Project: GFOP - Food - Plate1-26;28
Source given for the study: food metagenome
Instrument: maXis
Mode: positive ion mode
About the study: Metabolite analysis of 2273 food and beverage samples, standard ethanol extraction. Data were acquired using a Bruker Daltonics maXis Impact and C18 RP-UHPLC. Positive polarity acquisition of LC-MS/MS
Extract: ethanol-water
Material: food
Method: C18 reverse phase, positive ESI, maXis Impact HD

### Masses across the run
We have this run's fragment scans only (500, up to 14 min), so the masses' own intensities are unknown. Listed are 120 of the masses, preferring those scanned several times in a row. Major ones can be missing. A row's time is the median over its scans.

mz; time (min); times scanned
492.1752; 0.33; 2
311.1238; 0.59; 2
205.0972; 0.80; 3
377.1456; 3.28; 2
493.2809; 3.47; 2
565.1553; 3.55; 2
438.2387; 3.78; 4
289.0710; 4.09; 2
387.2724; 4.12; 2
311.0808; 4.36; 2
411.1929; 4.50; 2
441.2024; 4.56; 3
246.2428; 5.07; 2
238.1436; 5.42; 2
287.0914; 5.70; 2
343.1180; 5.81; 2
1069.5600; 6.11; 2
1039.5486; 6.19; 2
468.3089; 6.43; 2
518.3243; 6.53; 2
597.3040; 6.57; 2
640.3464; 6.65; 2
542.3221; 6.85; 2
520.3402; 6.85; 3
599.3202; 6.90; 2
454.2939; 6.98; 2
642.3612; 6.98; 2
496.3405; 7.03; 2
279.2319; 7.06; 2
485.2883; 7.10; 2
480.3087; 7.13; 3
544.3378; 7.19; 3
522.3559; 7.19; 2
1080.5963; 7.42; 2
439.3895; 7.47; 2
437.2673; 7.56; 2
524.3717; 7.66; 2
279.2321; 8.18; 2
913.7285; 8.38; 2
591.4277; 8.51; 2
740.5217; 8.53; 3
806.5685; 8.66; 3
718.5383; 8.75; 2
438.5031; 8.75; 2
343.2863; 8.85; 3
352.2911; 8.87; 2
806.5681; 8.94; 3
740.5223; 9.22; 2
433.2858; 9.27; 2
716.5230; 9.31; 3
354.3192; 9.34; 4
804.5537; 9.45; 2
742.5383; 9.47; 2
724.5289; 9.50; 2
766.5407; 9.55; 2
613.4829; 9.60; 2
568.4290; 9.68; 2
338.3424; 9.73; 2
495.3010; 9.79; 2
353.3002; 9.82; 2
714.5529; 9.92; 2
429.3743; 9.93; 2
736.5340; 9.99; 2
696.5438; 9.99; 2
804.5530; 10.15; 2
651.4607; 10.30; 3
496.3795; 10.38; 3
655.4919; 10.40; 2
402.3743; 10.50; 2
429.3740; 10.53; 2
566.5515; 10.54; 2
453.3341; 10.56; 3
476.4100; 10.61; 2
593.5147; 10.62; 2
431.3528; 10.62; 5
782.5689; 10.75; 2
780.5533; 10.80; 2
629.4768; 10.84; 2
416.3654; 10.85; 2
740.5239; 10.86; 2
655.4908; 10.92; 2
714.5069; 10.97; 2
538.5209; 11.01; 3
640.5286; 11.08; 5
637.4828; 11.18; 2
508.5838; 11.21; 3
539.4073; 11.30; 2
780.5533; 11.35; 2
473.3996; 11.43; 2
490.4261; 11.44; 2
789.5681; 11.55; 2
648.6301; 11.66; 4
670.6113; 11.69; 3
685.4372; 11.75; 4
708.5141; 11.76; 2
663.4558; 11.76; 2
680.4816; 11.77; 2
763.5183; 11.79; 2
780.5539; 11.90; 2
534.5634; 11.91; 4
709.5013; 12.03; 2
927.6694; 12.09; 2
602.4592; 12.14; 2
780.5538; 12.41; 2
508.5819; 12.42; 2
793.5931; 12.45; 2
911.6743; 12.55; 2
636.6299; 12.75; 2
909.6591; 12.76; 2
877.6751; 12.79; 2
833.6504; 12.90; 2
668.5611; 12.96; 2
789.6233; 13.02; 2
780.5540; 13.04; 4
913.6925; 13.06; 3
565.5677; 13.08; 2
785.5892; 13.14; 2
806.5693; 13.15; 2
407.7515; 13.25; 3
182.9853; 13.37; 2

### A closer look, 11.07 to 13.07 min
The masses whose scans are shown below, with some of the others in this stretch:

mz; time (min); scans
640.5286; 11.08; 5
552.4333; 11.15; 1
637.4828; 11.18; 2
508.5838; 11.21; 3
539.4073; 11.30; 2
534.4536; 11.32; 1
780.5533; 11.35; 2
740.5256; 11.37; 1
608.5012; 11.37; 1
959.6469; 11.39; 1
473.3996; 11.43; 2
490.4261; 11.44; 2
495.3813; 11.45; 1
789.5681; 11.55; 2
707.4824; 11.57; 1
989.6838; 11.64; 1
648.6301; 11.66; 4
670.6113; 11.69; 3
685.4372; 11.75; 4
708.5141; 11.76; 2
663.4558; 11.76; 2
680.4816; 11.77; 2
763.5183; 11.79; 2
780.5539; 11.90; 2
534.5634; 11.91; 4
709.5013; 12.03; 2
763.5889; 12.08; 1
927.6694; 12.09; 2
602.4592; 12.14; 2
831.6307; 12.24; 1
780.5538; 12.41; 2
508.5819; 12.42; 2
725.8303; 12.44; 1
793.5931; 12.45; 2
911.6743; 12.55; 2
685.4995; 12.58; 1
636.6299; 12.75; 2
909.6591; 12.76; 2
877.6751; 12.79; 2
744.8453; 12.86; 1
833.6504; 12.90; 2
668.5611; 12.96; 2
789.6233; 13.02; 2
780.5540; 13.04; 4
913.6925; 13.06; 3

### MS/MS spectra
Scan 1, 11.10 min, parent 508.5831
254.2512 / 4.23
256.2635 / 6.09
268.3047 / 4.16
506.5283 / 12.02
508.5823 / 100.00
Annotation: Ion formula probably C35H74N+. A better scan would help confirm this.

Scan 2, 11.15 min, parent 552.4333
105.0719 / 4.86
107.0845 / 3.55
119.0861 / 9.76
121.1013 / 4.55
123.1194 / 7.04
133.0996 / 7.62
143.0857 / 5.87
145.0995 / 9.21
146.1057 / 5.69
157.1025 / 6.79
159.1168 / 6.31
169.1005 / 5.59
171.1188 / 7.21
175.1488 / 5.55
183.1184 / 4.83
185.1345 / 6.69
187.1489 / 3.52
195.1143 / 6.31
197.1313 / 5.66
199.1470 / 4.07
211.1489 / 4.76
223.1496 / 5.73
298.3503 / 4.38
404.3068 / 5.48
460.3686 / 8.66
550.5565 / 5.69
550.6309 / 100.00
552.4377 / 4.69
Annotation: Small ions: 159.1168 C12H15+, 143.0857 C11H11+, 119.0861 C9H11+. No confident formula. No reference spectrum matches.

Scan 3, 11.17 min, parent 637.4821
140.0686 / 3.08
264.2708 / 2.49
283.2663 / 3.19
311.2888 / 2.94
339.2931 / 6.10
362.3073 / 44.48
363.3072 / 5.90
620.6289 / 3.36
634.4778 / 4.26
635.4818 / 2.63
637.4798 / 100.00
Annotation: Ion formula probably C39H66NaO5+. A better scan would help confirm this.

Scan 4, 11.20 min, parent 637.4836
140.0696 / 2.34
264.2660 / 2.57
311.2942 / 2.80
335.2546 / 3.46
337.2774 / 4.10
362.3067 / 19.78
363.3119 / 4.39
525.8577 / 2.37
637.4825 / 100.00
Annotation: Ion formula probably C39H66NaO5+. A better scan would help confirm this.

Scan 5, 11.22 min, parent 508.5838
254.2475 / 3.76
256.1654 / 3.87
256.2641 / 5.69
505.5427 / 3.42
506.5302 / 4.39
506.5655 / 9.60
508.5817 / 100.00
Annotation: Ion formula probably C35H74N+. A better scan would help confirm this.

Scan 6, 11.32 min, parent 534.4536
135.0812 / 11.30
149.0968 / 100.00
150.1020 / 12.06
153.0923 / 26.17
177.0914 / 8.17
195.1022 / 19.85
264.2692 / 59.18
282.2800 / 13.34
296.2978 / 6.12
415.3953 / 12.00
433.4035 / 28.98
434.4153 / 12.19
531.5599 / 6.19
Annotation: Small ions: 149.0968 C10H13O+, 135.0812 C9H11O+. Ranked ion formulas (unconfirmed): C33H60NO4+ 0.45. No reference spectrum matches.

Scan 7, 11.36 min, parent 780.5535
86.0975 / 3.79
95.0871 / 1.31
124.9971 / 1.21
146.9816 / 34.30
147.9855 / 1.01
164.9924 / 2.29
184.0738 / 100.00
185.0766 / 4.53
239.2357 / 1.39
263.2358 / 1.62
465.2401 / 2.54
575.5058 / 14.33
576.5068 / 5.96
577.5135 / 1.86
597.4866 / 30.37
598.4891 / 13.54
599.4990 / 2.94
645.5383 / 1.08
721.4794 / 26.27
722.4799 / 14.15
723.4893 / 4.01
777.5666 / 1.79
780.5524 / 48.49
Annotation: Ion formula probably C42H80NNaO8P+. Estimated probability 0.62. Class: Glycerophospholipids.
Peak formulas, by exact mass: 146.9816 C2H5NaO4P+; 575.5058 C37H67O4+; 721.4794 C39H71NaO8P+; 780.5524 C42H80NNaO8P+ precursor

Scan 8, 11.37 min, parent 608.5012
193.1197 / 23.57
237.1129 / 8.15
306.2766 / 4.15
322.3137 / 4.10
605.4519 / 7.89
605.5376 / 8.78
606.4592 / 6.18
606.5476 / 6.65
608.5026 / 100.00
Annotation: [M+Na]+ of Cer 38:5;O2, C38H67NO3. Another ion of the same compound would help confirm this. Estimated probability 0.93.
Peak formulas, by exact mass: 193.1197 C10H18NaO2+; 306.2766 C18H37NNaO+; 608.5026 C38H67NNaO3+ precursor

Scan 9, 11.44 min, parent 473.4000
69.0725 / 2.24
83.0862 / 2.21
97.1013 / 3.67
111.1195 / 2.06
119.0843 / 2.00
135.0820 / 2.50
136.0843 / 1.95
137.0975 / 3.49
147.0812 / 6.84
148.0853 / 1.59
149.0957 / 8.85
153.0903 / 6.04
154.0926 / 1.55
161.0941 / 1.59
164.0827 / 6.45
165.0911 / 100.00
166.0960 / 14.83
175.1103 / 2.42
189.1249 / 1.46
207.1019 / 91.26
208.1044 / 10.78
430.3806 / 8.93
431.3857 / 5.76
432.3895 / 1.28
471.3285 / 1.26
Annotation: alpha-TOCHOPHERYL ACETATE, C31H52O3, [M+H]+, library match (level 2). SMILES CC(=O)Oc1c(C)c(C)c2c(c1C)CCC(C)(CCCC(C)CCCC(C)CCCC(C)C)O2 Chain, branch and double-bond positions are not determined.
Peak formulas, by exact mass: 83.0862 C6H11+; 97.1013 C7H13+; 147.0812 C10H11O+; 149.0957 C10H13O+; 153.0903 C9H13O2+; 165.0911 C10H13O2+; 207.1019 C12H15O3+

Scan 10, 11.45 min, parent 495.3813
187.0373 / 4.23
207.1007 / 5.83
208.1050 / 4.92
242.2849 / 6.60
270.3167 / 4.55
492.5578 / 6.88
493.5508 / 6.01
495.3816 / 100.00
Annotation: Comes out with scan 9, and together they fit one molecule, C31H52O3, as [M+H]+ there and [M+Na]+ here. That would make the ion C31H52NaO3+.

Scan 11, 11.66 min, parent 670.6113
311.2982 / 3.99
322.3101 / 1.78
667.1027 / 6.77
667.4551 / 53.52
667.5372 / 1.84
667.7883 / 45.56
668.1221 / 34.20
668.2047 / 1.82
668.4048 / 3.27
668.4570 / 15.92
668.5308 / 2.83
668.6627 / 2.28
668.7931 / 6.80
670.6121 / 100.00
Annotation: Composition C42H81NNaO3+; not identified further. Another ion of the same compound would help confirm this. Much of the strong signal is not assigned to this ion.

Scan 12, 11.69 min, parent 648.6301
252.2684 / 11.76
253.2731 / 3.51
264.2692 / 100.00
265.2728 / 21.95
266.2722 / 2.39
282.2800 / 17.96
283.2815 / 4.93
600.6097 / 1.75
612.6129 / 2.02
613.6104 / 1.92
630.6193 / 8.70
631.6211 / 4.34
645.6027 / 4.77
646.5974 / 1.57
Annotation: Cer 18:1;O2/24:1, C42H81NO3, [M+H]+; ceramide by its class-specific fragments.
Peak formulas, by exact mass: 252.2684 C17H34N+; 264.2692 C18H34N+; 282.2800 C18H36NO+; 630.6193 C42H80NO2+

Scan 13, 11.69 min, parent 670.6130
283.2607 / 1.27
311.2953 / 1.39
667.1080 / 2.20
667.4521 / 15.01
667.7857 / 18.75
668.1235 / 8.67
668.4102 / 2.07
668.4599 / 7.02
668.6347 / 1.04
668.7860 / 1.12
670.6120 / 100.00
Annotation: Appears at about the same time as scan 12, and together they fit one molecule, C42H81NO3, as [M+H]+ there and [M+Na]+ here. The ion is then C42H81NNaO3+.

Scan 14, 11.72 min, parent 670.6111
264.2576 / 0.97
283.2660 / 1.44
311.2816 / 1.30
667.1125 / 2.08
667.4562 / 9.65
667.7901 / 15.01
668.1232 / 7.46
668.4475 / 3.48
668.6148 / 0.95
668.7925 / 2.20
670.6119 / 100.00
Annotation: Comes out with scan 12, and together they fit one molecule, C42H81NO3, as [M+H]+ there and [M+Na]+ here. So this ion is probably C42H81NNaO3+.

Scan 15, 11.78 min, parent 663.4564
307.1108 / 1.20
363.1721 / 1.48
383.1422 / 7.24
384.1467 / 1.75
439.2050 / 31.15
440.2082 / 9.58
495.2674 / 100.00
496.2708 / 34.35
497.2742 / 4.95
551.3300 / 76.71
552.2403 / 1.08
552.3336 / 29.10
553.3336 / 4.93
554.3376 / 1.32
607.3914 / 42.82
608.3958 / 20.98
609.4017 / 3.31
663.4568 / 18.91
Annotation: Neutral formula C42H63O4P ([M+H]+); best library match Tris(2,4-di-tert-butylphenyl)phosphate, SMILES CC(C)(C)c1ccc(OP(=O)(Oc2ccc(C(C)(C)C)cc2C(C)(C)C)Oc2ccc(C(C)(C)C)cc2C(C)(C)C)c(C(C)(C)C)c1. Belongs to Organic acids and derivatives / Organic phosphoric acids and derivatives.
Peak formulas, by exact mass: 383.1422 C22H24O4P+; 439.2050 C26H32O4P+; 495.2674 C30H40O4P+; 551.3300 C34H48O4P+; 607.3914 C38H56O4P+; 663.4568 C42H64O4P+ precursor

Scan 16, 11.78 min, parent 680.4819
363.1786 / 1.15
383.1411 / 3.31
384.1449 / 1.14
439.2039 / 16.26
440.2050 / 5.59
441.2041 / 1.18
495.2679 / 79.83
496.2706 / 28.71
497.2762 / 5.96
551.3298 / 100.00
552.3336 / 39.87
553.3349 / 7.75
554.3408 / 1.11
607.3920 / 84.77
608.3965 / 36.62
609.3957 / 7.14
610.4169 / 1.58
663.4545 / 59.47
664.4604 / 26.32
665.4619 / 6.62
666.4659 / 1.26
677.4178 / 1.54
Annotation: Appears at about the same time as scan 15, and the two masses fit one molecule, C42H63O4P, as [M+H]+ there and [M+NH4]+ here. [M+NH4]+ of C42H63O4P, probably Tris(2,4-di-tert-butylphenyl)phosphate, CC(C)(C)c1ccc(OP(=O)(Oc2ccc(C(C)(C)C)cc2C(C)(C)C)Oc2ccc(C(C)(C)C)cc2C(C)(C)C)c(C(C)(C)C)c1. Estimated probability 0.80. Class: Organic phosphoric acids and derivatives.
Possible structures for C42H63O4P [M+NH4]+ (probability): Tris(2,4-di-tert-butylphenyl)phosphate, CC(C)(C)c1ccc(OP(=O)(Oc2ccc(C(C)(C)C)cc2C(C)(C)C)Oc2ccc(C(C)(C)C)cc2C(C)(C)C)c(C(C)(C)C)c1, p=0.80; not listed, p=0.20
Peak formulas, by exact mass: 439.2039 C26H32O4P+; 495.2679 C30H40O4P+; 551.3298 C34H48O4P+; 607.3920 C38H56O4P+; 663.4545 C42H64O4P+

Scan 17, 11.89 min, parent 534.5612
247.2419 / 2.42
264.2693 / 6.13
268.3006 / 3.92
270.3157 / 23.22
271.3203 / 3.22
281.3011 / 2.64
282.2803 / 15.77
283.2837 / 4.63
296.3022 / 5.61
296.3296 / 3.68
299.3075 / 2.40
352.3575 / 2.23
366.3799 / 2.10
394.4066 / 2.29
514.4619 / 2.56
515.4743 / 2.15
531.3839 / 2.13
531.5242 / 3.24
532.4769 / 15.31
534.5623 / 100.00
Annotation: Ion formula probably C36H72NO+. Estimated probability 0.62.
Possible structures (probability): N-octadecyloctadec-9-enamide, CCCCCCCCC=CCCCCCCCC(=O)NCCCCCCCCCCCCCCCCCC as [M+H]+, p=0.37; 12-hydroxy-N-octadecyloctadecanamide, CCCCCCCCCCCCCCCCCCNC(=O)CCCCCCCCCCC(O)CCCCCC as [M+H-H2O]+, p=0.12; 16-methyl-N-[(Z)-octadec-9-enyl]heptadecanamide, CCCCCCCCC=CCCCCCCCCNC(=O)CCCCCCCCCCCCCCC(C)C as [M+H]+, p=0.04; not listed, p=0.47
Peak formulas, by exact mass: 247.2419 C18H31+; 264.2693 C18H34N+; 268.3006 C18H38N+; 270.3157 C18H40N+; 282.2803 C18H36NO+; 352.3575 C23H46NO+; 394.4066 C26H52NO+; 534.5623 C36H72NO+ precursor

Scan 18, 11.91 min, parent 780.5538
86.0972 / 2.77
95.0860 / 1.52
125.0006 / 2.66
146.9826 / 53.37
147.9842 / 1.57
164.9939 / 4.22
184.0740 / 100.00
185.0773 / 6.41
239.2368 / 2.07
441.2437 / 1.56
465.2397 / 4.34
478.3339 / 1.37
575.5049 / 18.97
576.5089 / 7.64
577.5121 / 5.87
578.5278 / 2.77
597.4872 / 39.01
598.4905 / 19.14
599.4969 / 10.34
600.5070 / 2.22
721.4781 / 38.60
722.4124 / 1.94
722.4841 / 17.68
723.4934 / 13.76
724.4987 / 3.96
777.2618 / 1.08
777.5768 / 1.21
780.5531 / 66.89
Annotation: Ion formula probably C42H80NNaO8P+. Estimated probability 0.62. Class: Glycerophospholipids.
Peak formulas, by exact mass: 146.9826 C2H5NaO4P+; 465.2397 C23H39NaO6P+; 575.5049 C37H67O4+; 721.4781 C39H71NaO8P+; 723.4934 C39H73NaO8P+; 780.5531 C42H80NNaO8P+ precursor

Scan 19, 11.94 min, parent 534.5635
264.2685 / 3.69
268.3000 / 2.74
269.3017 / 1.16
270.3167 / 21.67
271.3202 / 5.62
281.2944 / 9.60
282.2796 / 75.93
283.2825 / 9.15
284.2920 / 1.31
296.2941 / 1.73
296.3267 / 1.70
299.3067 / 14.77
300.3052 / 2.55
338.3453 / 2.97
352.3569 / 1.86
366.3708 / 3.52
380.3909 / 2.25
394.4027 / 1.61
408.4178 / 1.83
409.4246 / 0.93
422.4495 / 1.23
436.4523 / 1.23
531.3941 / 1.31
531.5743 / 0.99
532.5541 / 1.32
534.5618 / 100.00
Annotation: Ranked ion formulas (unconfirmed): C36H72NO+ 0.47. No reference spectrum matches.

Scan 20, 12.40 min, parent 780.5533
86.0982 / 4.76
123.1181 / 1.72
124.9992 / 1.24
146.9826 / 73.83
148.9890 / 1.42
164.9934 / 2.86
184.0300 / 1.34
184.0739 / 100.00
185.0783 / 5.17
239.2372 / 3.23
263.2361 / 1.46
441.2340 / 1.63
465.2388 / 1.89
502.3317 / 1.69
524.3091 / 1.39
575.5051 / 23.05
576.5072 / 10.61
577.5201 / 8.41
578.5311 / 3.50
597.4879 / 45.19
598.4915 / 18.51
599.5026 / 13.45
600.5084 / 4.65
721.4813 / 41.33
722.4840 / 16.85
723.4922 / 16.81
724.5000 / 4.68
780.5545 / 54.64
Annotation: Ion formula probably C42H80NNaO8P+. Estimated probability 0.62. Class: Glycerophospholipids.
Peak formulas, by exact mass: 146.9826 C2H5NaO4P+; 575.5051 C37H67O4+; 721.4813 C39H71NaO8P+; 723.4922 C39H73NaO8P+; 780.5545 C42H80NNaO8P+ precursor

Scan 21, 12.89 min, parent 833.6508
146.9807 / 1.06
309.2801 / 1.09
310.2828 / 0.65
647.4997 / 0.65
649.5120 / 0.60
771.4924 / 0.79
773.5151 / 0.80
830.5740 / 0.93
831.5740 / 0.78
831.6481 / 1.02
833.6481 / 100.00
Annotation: Likely formula C47H91N2O6P ([M+Na]+, ion C47H91N2NaO6P+).

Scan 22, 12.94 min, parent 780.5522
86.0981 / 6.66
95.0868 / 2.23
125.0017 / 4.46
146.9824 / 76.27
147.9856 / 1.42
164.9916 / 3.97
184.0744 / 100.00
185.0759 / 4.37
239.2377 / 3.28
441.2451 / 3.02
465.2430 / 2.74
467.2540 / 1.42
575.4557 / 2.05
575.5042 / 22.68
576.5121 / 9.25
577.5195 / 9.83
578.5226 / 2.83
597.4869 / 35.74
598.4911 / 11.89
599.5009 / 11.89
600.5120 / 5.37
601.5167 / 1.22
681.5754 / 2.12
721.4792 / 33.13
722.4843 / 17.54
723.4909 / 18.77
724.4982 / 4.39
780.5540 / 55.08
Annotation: Ion formula probably C42H80NNaO8P+. Estimated probability 0.62. Class: Glycerophospholipids.
Peak formulas, by exact mass: 146.9824 C2H5NaO4P+; 599.5009 C37H68NaO4+; 721.4792 C39H71NaO8P+; 722.4843 C39H72NaO8P+•; 780.5540 C42H80NNaO8P+ precursor

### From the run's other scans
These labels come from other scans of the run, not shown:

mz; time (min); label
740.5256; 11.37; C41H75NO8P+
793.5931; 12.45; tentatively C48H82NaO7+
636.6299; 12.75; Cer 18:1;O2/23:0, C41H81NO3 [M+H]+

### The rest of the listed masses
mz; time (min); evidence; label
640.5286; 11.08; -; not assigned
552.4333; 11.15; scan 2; not assigned
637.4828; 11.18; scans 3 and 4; tentatively C39H66NaO5+
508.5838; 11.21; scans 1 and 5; tentatively C35H74N+
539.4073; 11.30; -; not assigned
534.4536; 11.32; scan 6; not assigned
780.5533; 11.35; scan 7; tentatively C42H80NNaO8P+
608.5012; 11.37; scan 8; likely Cer 38:5;O2, C38H67NO3 [M+Na]+
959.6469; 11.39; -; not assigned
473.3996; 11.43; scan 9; putatively alpha-TOCHOPHERYL ACETATE or an isomer, C31H52O3 [M+H]+
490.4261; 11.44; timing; probably [M+NH4]+ of the molecule that gives 473.3996 (putatively alpha-TOCHOPHERYL ACETATE or an isomer)
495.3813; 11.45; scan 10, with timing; probably [M+Na]+ of the molecule that gives 473.3996 (putatively alpha-TOCHOPHERYL ACETATE or an isomer)
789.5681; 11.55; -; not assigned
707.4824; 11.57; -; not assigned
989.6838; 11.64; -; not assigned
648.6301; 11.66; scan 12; Cer 18:1;O2/24:1, C42H81NO3 [M+H]+
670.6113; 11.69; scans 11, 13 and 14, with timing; probably [M+Na]+ of the molecule that gives 648.6301 (Cer 18:1;O2/24:1)
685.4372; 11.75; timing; probably [M+Na]+ of the molecule that gives 663.4558 (putatively Tris(2,4-di-tert-butylphenyl)phosphate), usually a lab contaminant
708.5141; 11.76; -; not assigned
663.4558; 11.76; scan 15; putatively Tris(2,4-di-tert-butylphenyl)phosphate, C42H63O4P [M+H]+, usually a lab contaminant
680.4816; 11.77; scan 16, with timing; probably [M+NH4]+ of the molecule that gives 663.4558 (putatively Tris(2,4-di-tert-butylphenyl)phosphate), usually a lab contaminant
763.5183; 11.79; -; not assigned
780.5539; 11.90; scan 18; tentatively C42H80NNaO8P+
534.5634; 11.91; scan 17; tentatively C36H72NO+
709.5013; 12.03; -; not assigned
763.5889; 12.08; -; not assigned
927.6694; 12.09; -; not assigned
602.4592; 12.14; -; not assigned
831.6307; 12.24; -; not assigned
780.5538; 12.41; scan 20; tentatively C42H80NNaO8P+
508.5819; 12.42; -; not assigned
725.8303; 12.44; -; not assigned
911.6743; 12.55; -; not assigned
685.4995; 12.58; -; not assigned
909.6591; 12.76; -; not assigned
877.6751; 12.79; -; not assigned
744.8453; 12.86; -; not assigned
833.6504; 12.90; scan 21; probably C47H91N2O6P [M+Na]+
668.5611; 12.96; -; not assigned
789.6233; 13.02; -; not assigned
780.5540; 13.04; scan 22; tentatively C42H80NNaO8P+
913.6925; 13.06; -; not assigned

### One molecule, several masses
- At 11.43 min, 3 masses probably come from one molecule, putatively alpha-TOCHOPHERYL ACETATE or an isomer (C31H52O3): 473.3996 [M+H]+, 495.3813 [M+Na]+ and 490.4261 [M+NH4]+.
- At 11.66 min, 2 masses probably come from one molecule, Cer 18:1;O2/24:1 (C42H81NO3): 648.6301 [M+H]+ and 670.6113 [M+Na]+.
- At 11.76 min, 3 masses probably come from one molecule, putatively Tris(2,4-di-tert-butylphenyl)phosphate (C42H63O4P), usually a lab contaminant: 663.4558 [M+H]+, 685.4372 [M+Na]+ and 680.4816 [M+NH4]+.